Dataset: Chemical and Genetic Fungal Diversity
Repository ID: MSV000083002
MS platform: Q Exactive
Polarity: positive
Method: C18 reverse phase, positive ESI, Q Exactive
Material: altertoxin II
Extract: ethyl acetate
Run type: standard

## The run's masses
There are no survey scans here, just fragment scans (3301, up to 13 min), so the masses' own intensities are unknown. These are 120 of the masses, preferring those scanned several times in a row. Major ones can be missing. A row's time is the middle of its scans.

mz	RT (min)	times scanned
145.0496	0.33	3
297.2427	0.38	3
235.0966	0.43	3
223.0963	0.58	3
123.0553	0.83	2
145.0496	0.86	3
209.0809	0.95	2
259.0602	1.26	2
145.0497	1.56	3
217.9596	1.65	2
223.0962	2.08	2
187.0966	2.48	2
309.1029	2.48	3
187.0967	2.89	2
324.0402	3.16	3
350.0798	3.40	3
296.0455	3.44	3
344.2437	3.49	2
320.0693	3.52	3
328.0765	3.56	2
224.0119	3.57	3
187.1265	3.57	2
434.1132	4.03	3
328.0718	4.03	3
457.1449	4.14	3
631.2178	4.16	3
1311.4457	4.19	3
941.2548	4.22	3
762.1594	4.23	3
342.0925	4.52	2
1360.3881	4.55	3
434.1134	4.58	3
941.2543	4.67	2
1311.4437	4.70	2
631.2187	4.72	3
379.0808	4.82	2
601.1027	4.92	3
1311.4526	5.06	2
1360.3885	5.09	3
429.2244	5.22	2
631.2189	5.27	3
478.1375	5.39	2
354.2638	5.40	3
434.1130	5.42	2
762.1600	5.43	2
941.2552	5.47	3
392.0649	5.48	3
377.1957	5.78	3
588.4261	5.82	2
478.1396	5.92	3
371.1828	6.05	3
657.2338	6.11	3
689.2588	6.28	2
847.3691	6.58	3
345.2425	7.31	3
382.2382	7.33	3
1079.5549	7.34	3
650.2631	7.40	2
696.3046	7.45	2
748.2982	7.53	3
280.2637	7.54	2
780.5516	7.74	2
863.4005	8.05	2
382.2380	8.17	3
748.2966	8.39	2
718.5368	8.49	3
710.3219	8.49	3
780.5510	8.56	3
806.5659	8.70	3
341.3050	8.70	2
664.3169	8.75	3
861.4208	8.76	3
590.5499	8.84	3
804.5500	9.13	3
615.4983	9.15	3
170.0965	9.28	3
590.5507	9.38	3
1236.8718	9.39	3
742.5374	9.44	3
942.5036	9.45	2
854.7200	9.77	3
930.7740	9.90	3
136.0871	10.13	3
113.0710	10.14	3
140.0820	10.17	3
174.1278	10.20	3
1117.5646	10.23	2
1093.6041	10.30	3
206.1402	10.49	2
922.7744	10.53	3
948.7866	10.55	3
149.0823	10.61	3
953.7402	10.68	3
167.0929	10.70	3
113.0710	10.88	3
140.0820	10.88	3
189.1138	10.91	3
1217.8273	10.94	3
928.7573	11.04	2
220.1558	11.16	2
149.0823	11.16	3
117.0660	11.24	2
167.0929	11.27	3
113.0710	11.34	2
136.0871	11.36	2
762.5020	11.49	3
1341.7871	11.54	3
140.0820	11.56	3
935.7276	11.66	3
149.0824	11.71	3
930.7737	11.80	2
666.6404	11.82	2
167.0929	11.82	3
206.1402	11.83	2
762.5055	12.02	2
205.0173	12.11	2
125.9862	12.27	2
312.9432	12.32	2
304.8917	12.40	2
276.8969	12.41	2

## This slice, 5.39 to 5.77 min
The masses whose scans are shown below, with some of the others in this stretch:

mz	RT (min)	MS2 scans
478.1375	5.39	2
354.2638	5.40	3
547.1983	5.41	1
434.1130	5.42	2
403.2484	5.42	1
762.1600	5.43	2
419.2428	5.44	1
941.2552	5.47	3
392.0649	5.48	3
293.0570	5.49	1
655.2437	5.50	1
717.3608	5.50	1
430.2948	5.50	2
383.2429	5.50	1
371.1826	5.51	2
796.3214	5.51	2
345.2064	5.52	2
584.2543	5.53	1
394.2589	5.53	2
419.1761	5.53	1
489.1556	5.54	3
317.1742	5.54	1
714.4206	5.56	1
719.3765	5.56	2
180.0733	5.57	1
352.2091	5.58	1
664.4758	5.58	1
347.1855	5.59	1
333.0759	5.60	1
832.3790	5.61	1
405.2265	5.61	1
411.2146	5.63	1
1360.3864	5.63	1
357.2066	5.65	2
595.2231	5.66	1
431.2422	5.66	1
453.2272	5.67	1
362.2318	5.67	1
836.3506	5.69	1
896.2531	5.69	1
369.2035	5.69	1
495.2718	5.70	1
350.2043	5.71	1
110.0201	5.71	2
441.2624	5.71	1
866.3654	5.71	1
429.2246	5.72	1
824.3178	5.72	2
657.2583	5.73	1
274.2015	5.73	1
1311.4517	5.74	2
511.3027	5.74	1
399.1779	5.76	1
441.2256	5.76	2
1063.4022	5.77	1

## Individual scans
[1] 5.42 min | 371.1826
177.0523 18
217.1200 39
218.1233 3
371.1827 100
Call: Ion C20H28NaO5+, likely [M+Na]+ of C20H28O5; structure open. Estimated probability 0.90.
Assigned peaks: 371.1827 C20H28NaO5+ (precursor); 217.1200 C12H18NaO2+; 177.0523 C8H10NaO3+

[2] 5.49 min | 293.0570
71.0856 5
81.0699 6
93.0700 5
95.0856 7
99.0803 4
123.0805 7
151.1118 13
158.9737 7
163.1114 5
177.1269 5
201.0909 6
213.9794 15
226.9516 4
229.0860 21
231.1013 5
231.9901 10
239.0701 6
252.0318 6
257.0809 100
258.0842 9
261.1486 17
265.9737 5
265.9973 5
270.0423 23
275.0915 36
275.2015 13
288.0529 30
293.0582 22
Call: Mass differences fit HCl to 257.0809. Small ions: 123.0805 C8H11O+, 95.0856 C7H11+, 81.0699 C6H9+, 71.0856 C5H11+.

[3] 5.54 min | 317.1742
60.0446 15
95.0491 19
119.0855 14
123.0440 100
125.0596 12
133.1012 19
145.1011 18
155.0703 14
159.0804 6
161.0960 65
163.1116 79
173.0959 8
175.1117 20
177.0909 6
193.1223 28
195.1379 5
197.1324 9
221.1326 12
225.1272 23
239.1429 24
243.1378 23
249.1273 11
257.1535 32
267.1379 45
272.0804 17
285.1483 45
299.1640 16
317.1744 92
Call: The ion is C19H25O4+. Estimated probability 0.99.
Assigned peaks: 317.1744 C19H25O4+ (precursor); 299.1640 C19H23O3+ loss of H2O; 285.1483 C18H21O3+ loss of CH4O; 267.1379 C18H19O2+; 257.1535 C17H21O2+ loss of C2H4O2; 249.1273 C18H17O+; 243.1378 C16H19O2+ loss of C3H6O2; 239.1429 C17H19O+ loss of C2H6O3; 225.1272 C16H17O+ loss of C3H8O3; 221.1326 C17H17+; 197.1324 C15H17+; 195.1379 C12H19O2+; 193.1223 C12H17O2+; 177.0909 C11H13O2+; 175.1117 C12H15O+; 173.0959 C12H13O+; 163.1116 C11H15O+; 161.0960 C11H13O+; 159.0804 C11H11O+; 155.0703 C8H11O3+; 145.1011 C11H13+; 133.1012 C10H13+; 125.0596 C7H9O2+; 123.0440 C7H7O2+; 119.0855 C9H11+; 95.0491 C6H7O+

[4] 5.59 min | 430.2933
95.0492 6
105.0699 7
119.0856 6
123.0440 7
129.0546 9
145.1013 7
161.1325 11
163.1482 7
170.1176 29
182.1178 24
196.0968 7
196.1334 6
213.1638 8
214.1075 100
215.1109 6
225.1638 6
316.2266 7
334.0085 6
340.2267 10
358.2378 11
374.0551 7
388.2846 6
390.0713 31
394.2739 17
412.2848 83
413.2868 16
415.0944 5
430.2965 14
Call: [M+H]+ of C26H39NO4, probably CCC(C)c1c(O)c(C(=O)C2C3C(C)CC(C)CC3C=CC2C2(C)OC2C)c(O)n1C. Estimated probability 0.73.
Assigned peaks: 430.2965 C26H40NO4+ (precursor); 412.2848 C26H38NO3+ loss of H2O; 394.2739 C26H36NO2+ loss of 2 H2O; 388.2846 C24H38NO3+ loss of C2H2O; 358.2378 C22H32NO3+ from *C1C=CC2CC(C)CC(C)C2C1C(=O)c1c(O)c(C(C)CC)n(C)c1O; 340.2267 C22H30NO2+ loss of C4H10O2; 316.2266 C20H30NO2+; 225.1638 C17H21+; 214.1075 C10H16NO4+; 213.1638 C16H21+; 196.1334 C11H18NO2+; 196.0968 C10H14NO3+ from *C(=O)c1c(O)c(C(C)CC)n(C)c1O; 182.1178 C10H16NO2+; 170.1176 C9H16NO2+ from *c1c(O)c(C(C)CC)n(C)c1O; 163.1482 C12H19+; 161.1325 C12H17+; 145.1013 C11H13+; 129.0546 C6H9O3+; 123.0440 C7H7O2+; 119.0856 C9H11+; 105.0699 C8H9+; 95.0492 C6H7O+
Candidates for C26H39NO4 [M+H]+, with the chance of each: CCC(C)c1c(O)c(C(=O)C2C3C(C)CC(C)CC3C=CC2C2(C)OC2C)c(O)n1C 0.73; C=C(C(C)O)C1C=CC2CC(C)CC(C)C2C1C(O)=C1C(=O)C(C(C)CC)N(C)C1=O 0.08; CC1=CC2CC(C)CC(C)C2C(C(=O)C2=C(O)C(C(C)C)N(C)C2=O)C1C1(C)OC1C 0.03; none of these 0.16

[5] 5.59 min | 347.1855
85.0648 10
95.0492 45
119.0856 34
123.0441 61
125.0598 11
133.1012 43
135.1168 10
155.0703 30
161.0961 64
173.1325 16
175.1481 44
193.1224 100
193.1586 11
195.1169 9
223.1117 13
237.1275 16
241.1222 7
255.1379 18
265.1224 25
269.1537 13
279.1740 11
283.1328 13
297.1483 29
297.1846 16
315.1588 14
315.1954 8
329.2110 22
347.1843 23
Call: The ion is C20H27O5+. Estimated probability 1.00.
Assigned peaks: 347.1843 C20H27O5+ (precursor); 315.1588 C19H23O4+ loss of CH4O; 297.1483 C19H21O3+; 283.1328 C18H19O3+; 269.1537 C18H21O2+ loss of C2H6O3; 265.1224 C18H17O2+; 255.1379 C17H19O2+ loss of C3H8O3; 241.1222 C16H17O2+; 237.1275 C17H17O+; 195.1169 C15H15+; 193.1586 C13H21O+; 193.1224 C12H17O2+; 175.1481 C13H19+; 173.1325 C13H17+; 161.0961 C11H13O+; 155.0703 C8H11O3+; 135.1168 C10H15+; 133.1012 C10H13+; 125.0598 C7H9O2+; 123.0441 C7H7O2+; 119.0856 C9H11+; 95.0492 C6H7O+; 85.0648 C5H9O+

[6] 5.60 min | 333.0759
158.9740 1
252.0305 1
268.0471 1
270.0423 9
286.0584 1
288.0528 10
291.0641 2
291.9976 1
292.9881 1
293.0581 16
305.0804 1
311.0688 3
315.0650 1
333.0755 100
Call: The ion is C20H13O5+. This scan alone may not settle the call.

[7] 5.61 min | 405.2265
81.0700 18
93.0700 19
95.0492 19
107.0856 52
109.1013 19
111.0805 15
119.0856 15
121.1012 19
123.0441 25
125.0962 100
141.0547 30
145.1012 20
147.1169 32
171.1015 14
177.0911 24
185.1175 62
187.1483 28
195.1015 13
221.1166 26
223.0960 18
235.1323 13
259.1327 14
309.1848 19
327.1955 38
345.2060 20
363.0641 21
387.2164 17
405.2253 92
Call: Best ion formula, uncertain: C23H33O6+. Estimated probability 0.78.
Assigned peaks: 405.2253 C23H33O6+ (precursor); 387.2164 C23H31O5+ loss of H2O; 345.2060 C21H29O4+ loss of C2H4O2; 327.1955 C21H27O3+ loss of C2H6O3; 309.1848 C21H25O2+; 259.1327 C16H19O3+; 235.1323 C14H19O3+; 223.0960 C12H15O4+; 221.1166 C13H17O3+; 195.1015 C11H15O3+; 187.1483 C14H19+; 185.1175 C10H17O3+; 177.0911 C11H13O2+; 171.1015 C9H15O3+; 147.1169 C11H15+; 145.1012 C11H13+; 141.0547 C7H9O3+; 125.0962 C8H13O+; 123.0441 C7H7O2+; 121.1012 C9H13+; 119.0856 C9H11+; 111.0805 C7H11O+; 109.1013 C8H13+; 107.0856 C8H11+; 95.0492 C6H7O+; 93.0700 C7H9+; 81.0700 C6H9+

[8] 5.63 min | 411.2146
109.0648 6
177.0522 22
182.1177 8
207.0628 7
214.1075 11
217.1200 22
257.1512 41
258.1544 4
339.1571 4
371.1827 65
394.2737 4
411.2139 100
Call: Best ion formula, uncertain: C23H32NaO5+. This scan alone may not settle the call. Estimated probability 0.71.
Assigned peaks: 411.2139 C23H32NaO5+ (precursor); 371.1827 C20H28NaO5+ loss of C3H4; 339.1571 C19H24NaO4+ loss of C4H8O; 257.1512 C15H22NaO2+; 217.1200 C12H18NaO2+; 207.0628 C9H12NaO4+; 177.0522 C8H10NaO3+; 109.0648 C7H9O+

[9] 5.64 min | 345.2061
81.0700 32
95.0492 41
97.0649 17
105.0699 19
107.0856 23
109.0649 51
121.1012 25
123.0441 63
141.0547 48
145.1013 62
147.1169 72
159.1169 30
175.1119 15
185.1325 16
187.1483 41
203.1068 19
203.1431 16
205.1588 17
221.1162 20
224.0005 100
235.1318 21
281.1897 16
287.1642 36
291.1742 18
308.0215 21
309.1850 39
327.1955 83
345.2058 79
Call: The ion is C21H29O4+. Estimated probability 1.00.
Assigned peaks: 345.2058 C21H29O4+ (precursor); 327.1955 C21H27O3+ loss of H2O; 309.1850 C21H25O2+ loss of 2 H2O; 291.1742 C21H23O+ loss of 3 H2O; 287.1642 C18H23O3+ loss of C3H6O; 281.1897 C20H25O+ loss of CH2O2 + H2O; 205.1588 C14H21O+; 203.1431 C14H19O+; 203.1068 C13H15O2+; 187.1483 C14H19+; 185.1325 C14H17+; 175.1119 C12H15O+; 159.1169 C12H15+; 147.1169 C11H15+; 145.1013 C11H13+; 141.0547 C7H9O3+; 123.0441 C7H7O2+; 121.1012 C9H13+; 109.0649 C7H9O+; 107.0856 C8H11+; 105.0699 C8H9+; 97.0649 C6H9O+; 95.0492 C6H7O+; 81.0700 C6H9+

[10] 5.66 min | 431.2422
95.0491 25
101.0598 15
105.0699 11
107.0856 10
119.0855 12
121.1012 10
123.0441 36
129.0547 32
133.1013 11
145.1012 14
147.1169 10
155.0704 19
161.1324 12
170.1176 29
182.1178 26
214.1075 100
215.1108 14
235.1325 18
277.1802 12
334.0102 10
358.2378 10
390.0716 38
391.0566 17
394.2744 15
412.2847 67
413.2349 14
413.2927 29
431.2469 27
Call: The ion is C25H35O6+. This ion alone may not settle the call. Some main peaks are unassigned, so the spectrum may be mixed.

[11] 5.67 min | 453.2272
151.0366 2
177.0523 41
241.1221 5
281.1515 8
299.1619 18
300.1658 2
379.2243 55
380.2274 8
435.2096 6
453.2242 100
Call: Ion C25H34NaO6+, likely [M+Na]+ of C25H34O6; structure open. Estimated probability 0.97.
Assigned peaks: 453.2242 C25H34NaO6+ (precursor); 379.2243 C23H32NaO3+ loss of C2H2O3; 299.1619 C17H24NaO3+; 281.1515 C17H22NaO2+; 241.1221 C16H17O2+; 177.0523 C8H10NaO3+; 151.0366 C6H8NaO3+

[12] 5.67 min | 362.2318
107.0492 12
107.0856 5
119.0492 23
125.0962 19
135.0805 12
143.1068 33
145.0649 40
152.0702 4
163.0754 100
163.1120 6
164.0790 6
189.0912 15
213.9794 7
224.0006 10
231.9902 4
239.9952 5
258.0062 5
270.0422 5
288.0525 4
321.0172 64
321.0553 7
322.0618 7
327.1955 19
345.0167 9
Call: Mass differences fit H2O + NH3 to 327.1955. Small ions: 163.1120 C11H15O+, 143.1068 C8H15O2+, 135.0805 C9H11O+, 125.0962 C8H13O+, 107.0856 C8H11+, 107.0492 C7H7O+.

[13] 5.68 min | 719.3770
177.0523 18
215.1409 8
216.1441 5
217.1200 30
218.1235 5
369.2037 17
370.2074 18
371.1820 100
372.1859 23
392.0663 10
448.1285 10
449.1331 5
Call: This mass peaks at the same time as that of scan 1, and the two masses fit one molecule, C20H28O5, as [M+Na]+ there and [2M+Na]+ here. That would make the ion C40H56NaO10+.
Assigned peaks: 371.1820 C20H28NaO5+; 369.2037 C21H30NaO4+; 217.1200 C12H18NaO2+; 215.1409 C13H20NaO+; 177.0523 C8H10NaO3+

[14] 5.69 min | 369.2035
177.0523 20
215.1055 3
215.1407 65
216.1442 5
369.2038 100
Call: Ion C21H30NaO4+, likely [M+Na]+ of C21H30O4; structure open. Estimated probability 0.96.
Assigned peaks: 369.2038 C21H30NaO4+ (precursor); 215.1407 C13H20NaO+; 177.0523 C8H10NaO3+

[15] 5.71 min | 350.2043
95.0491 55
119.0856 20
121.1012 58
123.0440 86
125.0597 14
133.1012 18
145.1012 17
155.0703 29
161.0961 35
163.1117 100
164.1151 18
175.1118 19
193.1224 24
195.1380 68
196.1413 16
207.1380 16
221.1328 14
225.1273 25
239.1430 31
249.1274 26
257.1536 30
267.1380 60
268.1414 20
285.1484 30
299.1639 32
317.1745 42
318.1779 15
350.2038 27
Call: Small ions: 163.1117 C11H15O+, 155.0703 C8H11O3+, 145.1012 C11H13+, 133.1012 C10H13+, 125.0597 C7H9O2+, 123.0440 C7H7O2+, 121.1012 C9H13+, 119.0856 C9H11+, 95.0491 C6H7O+.

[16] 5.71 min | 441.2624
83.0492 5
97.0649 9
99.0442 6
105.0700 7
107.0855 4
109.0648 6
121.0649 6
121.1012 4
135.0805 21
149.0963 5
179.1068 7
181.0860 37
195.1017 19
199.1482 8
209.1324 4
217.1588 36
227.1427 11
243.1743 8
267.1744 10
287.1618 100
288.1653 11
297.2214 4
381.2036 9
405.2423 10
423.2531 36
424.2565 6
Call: Ion C25H38NaO5+, likely [M+Na]+ of C25H38O5; structure open. This scan alone may not settle the call. Estimated probability 0.84.
Assigned peaks: 381.2036 C22H30NaO4+ loss of C3H8O; 297.2214 C21H29O+; 287.1618 C16H24NaO3+; 267.1744 C19H23O+; 243.1743 C17H23O+; 227.1427 C16H19O+; 217.1588 C15H21O+; 209.1324 C16H17+; 199.1482 C15H19+; 195.1017 C11H15O3+; 181.0860 C10H13O3+; 179.1068 C11H15O2+; 149.0963 C10H13O+; 135.0805 C9H11O+; 121.1012 C9H13+; 121.0649 C8H9O+; 109.0648 C7H9O+; 107.0855 C8H11+; 105.0700 C8H9+; 99.0442 C5H7O2+; 97.0649 C6H9O+; 83.0492 C5H7O+

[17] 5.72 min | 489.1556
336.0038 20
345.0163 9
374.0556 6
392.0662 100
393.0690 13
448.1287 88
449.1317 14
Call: No confident match or formula.

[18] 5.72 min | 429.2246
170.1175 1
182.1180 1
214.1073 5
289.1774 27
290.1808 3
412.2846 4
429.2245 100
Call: Ion C23H34NaO6+, likely [M+Na]+ of C23H34O6; structure open. Estimated probability 0.78.
Assigned peaks: 429.2245 C23H34NaO6+ (precursor); 289.1774 C16H26NaO3+

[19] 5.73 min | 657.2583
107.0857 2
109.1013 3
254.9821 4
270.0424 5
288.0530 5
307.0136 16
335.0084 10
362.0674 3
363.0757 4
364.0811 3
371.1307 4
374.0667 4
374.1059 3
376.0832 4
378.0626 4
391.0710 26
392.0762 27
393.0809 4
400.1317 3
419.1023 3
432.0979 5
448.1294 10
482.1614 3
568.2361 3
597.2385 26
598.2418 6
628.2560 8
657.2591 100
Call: Mass differences fit C2H4O2 to 597.2385. Small ions: 109.1013 C8H13+, 107.0857 C8H11+.

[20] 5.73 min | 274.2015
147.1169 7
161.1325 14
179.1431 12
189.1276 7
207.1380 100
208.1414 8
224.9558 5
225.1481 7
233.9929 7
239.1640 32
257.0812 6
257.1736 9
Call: Ion C14H28NO4+, likely [M+NH4]+ of C14H24O4; structure open. Estimated probability 0.94.
Assigned peaks: 239.1640 C14H23O3+ loss of H2O + NH3; 225.1481 C13H21O3+; 207.1380 C13H19O2+; 189.1276 C13H17O+; 179.1431 C12H19O+; 161.1325 C12H17+; 147.1169 C11H15+

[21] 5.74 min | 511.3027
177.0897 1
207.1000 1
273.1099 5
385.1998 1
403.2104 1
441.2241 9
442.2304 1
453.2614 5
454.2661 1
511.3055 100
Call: Ion C29H44NaO6+, likely [M+Na]+ of C29H44O6; structure open. Estimated probability 0.84.
Assigned peaks: 511.3055 C29H44NaO6+ (precursor); 453.2614 C26H38NaO5+ loss of C3H6O; 441.2241 C24H34NaO6+ loss of C5H10; 273.1099 C14H18NaO4+; 207.1000 C10H16NaO3+

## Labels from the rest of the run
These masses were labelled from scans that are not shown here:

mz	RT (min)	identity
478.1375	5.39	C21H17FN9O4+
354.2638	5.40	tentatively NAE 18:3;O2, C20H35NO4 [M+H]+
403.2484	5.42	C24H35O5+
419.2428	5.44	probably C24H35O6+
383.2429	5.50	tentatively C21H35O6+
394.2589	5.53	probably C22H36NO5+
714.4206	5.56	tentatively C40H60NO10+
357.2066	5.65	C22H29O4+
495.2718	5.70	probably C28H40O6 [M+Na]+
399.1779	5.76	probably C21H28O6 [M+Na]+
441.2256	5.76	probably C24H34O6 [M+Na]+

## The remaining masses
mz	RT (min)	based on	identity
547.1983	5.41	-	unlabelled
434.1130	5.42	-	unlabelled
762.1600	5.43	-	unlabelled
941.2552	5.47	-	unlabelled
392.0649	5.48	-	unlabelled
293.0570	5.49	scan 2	unlabelled
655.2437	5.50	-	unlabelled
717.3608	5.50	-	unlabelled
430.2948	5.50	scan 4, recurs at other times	likely CCC(C)c1c(O)c(C(=O)C2C3C(C)CC(C)CC3C=CC2C2(C)OC2C)c(O)n1C, C26H39NO4 [M+H]+ (perhaps background, or a peak's tail)
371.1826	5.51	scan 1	probably C20H28O5 [M+Na]+
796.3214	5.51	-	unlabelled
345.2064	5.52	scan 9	C21H29O4+
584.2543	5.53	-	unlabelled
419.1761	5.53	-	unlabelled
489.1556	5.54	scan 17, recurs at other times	unlabelled (perhaps background, or a peak's tail)
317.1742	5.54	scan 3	C19H25O4+
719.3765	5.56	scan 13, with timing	probably [2M+Na]+ of the molecule that gives 371.1826 (C20H28O5)
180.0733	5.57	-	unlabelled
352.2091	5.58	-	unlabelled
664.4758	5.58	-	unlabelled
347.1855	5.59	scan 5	C20H27O5+
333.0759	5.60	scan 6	probably C20H13O5+
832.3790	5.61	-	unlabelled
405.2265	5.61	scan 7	tentatively C23H33O6+
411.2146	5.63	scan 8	tentatively C23H32NaO5+
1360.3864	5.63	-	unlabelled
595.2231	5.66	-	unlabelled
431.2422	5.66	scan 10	probably C25H35O6+ (the spectrum may be mixed)
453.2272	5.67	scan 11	probably C25H34O6 [M+Na]+
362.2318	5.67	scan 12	unlabelled
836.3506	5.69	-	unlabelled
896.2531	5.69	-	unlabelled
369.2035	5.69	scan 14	probably C21H30O4 [M+Na]+
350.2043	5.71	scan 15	unlabelled
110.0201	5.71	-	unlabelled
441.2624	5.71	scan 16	probably C25H38O5 [M+Na]+
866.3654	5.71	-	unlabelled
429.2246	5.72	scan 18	probably C23H34O6 [M+Na]+
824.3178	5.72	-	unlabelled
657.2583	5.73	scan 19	unlabelled
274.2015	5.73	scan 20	probably C14H24O4 [M+NH4]+
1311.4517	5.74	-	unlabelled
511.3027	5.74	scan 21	probably C29H44O6 [M+Na]+
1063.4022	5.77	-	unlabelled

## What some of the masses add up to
- At 5.51 min, 2 masses probably come from one molecule, C20H28O5: 371.1826 [M+Na]+ and 719.3765 [2M+Na]+.